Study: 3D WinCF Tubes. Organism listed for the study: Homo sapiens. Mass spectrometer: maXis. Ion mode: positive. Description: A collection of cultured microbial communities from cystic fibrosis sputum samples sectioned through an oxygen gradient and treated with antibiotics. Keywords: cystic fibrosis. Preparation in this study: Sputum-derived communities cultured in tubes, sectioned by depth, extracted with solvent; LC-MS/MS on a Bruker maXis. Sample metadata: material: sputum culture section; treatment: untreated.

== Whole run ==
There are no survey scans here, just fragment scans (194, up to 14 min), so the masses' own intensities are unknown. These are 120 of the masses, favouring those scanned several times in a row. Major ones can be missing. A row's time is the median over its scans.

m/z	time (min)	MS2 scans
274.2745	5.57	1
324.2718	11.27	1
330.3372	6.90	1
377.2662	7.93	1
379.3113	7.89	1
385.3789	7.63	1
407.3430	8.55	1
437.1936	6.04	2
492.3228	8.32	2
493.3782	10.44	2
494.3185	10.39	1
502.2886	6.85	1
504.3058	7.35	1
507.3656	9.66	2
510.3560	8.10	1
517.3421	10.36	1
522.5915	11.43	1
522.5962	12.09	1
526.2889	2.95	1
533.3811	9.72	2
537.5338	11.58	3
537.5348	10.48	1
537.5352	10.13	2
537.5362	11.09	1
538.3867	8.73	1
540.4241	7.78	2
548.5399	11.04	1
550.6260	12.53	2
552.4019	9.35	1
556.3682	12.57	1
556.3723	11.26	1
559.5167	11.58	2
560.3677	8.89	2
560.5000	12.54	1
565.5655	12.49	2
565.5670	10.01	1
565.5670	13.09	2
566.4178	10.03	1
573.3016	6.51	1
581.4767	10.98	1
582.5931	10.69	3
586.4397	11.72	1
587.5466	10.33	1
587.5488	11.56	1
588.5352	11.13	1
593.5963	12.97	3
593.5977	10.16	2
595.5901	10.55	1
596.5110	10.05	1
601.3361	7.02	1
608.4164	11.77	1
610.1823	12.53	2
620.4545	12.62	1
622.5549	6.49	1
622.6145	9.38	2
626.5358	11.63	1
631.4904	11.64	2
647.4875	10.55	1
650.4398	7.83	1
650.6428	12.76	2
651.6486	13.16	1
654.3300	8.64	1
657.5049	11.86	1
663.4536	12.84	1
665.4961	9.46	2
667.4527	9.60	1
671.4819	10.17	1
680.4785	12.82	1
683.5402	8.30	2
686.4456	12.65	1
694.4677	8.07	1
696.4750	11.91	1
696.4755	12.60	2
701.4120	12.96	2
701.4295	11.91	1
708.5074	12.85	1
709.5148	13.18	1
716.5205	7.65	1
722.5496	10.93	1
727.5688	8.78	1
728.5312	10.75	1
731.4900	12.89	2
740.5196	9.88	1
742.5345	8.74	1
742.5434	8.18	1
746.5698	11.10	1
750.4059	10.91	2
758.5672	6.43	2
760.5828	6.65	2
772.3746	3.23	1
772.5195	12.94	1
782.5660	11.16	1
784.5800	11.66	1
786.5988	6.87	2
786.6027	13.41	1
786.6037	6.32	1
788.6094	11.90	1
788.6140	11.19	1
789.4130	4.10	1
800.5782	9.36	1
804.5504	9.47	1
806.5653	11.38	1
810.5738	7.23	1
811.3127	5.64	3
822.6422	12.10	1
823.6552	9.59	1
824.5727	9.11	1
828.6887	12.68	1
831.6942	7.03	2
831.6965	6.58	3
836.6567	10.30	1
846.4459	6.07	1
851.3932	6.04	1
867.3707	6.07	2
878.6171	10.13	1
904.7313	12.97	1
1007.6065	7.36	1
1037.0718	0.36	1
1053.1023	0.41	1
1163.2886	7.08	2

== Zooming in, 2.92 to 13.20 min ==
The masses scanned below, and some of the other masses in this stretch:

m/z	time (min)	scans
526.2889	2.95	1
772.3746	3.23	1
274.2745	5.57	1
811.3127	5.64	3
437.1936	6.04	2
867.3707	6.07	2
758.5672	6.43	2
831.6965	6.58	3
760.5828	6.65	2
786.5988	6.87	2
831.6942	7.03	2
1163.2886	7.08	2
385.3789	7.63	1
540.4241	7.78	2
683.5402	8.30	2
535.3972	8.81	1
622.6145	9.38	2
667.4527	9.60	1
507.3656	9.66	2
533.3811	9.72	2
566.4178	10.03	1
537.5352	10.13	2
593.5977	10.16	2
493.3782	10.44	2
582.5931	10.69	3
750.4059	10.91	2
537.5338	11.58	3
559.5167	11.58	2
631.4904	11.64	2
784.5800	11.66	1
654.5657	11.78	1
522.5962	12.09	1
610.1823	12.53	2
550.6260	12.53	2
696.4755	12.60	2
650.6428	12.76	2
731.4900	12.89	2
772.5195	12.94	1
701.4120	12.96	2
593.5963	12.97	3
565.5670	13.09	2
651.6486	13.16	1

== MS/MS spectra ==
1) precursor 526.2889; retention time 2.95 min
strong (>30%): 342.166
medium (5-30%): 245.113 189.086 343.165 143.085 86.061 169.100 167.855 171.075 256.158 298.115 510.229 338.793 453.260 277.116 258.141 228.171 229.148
Low-mass fragments fit 143.085 C11H11+, 86.061 C4H8NO+. Formula: undetermined. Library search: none.

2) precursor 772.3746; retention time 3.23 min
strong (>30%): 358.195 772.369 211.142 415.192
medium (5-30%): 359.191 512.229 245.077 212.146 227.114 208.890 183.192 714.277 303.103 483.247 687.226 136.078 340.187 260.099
C33H54N7O14+; most likely C33H53N7O14 as [M+H]+. No structure assigned. This scan alone may not settle the call.
Annotated peaks:
260.099: C8H14N5O5+
772.369: C33H54N7O14+ (precursor)

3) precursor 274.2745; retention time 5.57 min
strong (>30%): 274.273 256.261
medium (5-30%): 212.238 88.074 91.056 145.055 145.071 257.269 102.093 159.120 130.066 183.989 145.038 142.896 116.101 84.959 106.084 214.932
Composition C16H36NO2+; not identified further.

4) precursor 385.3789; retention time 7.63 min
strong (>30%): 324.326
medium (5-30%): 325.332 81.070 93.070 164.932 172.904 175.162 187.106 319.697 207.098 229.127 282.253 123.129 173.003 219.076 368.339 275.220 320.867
Best ion formula, uncertain: C23H49N2O2+. This scan alone may not settle the call.
Annotated peaks:
81.070: C6H9+
93.070: C7H9+
324.326: C21H42NO+ (loss of C2H7NO)
Chance of each structure for C23H48N2O2 [M+H]+:
N,N-dimethyl-3-(octadecanoylamino)propan-1-amine oxide, CCCCCCCCCCCCCCCCCC(=O)NCCC[N+](C)(C)[O-]: 31%
not listed: 69%

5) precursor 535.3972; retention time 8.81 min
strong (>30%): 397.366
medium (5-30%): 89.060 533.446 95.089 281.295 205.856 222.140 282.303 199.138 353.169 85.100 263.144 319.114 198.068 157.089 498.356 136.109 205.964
Low-mass fragments fit 89.060 C4H9O2+, 85.100 C6H13+. Formula: undetermined. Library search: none.

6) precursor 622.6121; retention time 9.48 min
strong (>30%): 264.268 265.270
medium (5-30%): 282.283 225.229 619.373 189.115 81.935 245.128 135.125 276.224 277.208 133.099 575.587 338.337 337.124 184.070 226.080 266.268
Probably Cer 40:1;O2, C40H79NO3, as [M+H]+. Some main peaks are unassigned, so the spectrum may be mixed.

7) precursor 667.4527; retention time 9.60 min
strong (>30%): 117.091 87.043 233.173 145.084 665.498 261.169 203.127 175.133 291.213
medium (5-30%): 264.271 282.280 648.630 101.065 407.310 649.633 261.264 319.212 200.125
Low-mass fragments fit 87.043 C4H7O2+. Formula: undetermined. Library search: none.

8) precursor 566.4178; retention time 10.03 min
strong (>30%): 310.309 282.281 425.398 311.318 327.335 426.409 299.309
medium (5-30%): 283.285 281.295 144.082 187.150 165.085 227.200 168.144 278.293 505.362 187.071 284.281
Best ion formula, uncertain: C29H61NO7P+.

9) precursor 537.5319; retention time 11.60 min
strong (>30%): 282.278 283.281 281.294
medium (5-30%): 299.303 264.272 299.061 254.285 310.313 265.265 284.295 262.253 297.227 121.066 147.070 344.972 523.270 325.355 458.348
Best ion formula, uncertain: C34H69N2O2+. This scan alone may not settle the call.
Annotated peaks:
254.285: C17H36N+
262.253: C18H32N+
265.265: C17H33N2+
281.294: C18H37N2+
282.278: C18H36NO+
284.295: C18H38NO+
299.303: C18H39N2O+
325.355: C21H45N2+
Chance of each structure for C34H68N2O2 [M+H]+:
N-[2-(hexadecanoylamino)ethyl]hexadecanamide, CCCCCCCCCCCCCCCC(=O)NCCNC(=O)CCCCCCCCCCCCCCC: 28%
2-hexyl-N-[2-(2-hexyldecanoylamino)ethyl]decanamide, CCCCCCCCC(CCCCCC)C(=O)NCCNC(=O)C(CCCCCC)CCCCCCCC: 4%
not listed: 68%

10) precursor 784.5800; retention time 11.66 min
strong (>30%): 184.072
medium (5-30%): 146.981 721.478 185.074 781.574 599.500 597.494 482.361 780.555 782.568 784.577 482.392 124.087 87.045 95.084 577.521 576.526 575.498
A weak lead: PC 36:3, C44H82NO8P, [M+H]+.
Annotated peaks:
87.045: C4H7O2+
95.084: C7H11+
482.361: C24H53NO6P+
482.392: C25H57NO5P+
577.521: C37H69O4+
599.500: C39H67O4+
784.577: C44H83NO8P+ (precursor)

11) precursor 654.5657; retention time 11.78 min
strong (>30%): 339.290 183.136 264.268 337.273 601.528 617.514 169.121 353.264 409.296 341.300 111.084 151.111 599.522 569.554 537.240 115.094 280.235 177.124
Best ion formula, uncertain: C39H76NO6+.

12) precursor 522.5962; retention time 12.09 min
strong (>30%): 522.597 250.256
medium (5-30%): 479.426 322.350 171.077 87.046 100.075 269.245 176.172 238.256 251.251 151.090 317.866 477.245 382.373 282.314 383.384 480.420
Best ion formula, uncertain: C36H76N+. Some main peaks are unassigned, so the spectrum may be mixed.

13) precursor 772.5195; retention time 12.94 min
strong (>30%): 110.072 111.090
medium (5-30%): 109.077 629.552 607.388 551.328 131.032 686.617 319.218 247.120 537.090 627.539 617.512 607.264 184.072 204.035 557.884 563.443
Low-mass fragments fit 109.077 C6H9N2+. Formula: undetermined. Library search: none.

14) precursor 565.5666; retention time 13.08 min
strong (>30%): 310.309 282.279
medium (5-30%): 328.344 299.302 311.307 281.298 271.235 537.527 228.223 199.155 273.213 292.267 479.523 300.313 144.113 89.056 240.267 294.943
Best ion formula, uncertain: C36H73N2O2+. The call may need more than this one scan.
Annotated peaks:
240.267: C16H34N+
271.235: C15H31N2O2+
282.279: C18H36NO+
299.302: C18H39N2O+
310.309: C20H40NO+
311.307: C19H39N2O+
Chance of each structure for C36H72N2O2 [M+H]+:
N-[2-(hexadecanoylamino)ethyl]octadecanamide, CCCCCCCCCCCCCCCCCC(=O)NCCNC(=O)CCCCCCCCCCCCCCC: 11%
CCCCCCCCCCCCCCCC(=O)NCCN(CC)C(=O)CCCCCCCCCCCCCCC (in silico): 5%
not listed: 84%

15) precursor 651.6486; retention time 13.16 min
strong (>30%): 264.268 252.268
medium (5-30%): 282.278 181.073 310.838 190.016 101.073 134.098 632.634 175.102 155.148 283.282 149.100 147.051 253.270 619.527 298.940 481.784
Best ion formula, uncertain: C42H84NO3+. The selected precursor is its M+1 isotope peak.

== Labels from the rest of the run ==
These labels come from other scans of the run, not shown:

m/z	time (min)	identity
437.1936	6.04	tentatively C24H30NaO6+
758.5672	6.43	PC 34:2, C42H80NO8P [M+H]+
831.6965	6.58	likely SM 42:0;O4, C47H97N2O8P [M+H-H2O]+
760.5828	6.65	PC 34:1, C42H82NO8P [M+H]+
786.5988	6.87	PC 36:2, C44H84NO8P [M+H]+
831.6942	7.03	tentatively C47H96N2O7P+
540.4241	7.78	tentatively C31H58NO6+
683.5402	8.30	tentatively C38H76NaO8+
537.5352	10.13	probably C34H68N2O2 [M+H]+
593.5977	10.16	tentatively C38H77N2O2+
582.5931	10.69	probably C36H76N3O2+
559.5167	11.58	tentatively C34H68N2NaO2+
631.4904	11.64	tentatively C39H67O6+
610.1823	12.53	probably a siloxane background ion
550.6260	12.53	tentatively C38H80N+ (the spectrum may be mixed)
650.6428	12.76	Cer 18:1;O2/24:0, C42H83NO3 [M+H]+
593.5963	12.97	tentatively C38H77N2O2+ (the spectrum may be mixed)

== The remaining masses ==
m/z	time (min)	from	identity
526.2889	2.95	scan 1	unlabelled
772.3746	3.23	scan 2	probably C33H53N7O14 [M+H]+
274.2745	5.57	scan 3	probably C16H36NO2+
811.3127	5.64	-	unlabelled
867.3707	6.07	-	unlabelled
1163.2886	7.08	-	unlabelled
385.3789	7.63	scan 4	tentatively C23H49N2O2+
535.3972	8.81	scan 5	unlabelled
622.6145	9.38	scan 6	likely Cer 40:1;O2, C40H79NO3 [M+H]+ (the spectrum may be mixed)
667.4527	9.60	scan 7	unlabelled
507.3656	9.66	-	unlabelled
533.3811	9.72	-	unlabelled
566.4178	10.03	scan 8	tentatively C29H61NO7P+
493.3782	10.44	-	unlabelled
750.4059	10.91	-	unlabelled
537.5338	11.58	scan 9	tentatively C34H69N2O2+
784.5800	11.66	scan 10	tentatively PC 36:3, C44H82NO8P [M+H]+
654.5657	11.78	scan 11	tentatively C39H76NO6+
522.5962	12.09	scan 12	tentatively C36H76N+ (the spectrum may be mixed)
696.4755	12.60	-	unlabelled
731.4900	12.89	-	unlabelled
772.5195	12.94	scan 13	unlabelled
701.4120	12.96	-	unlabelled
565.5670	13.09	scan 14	tentatively C36H73N2O2+
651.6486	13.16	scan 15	perhaps an isotope peak of C42H84NO3+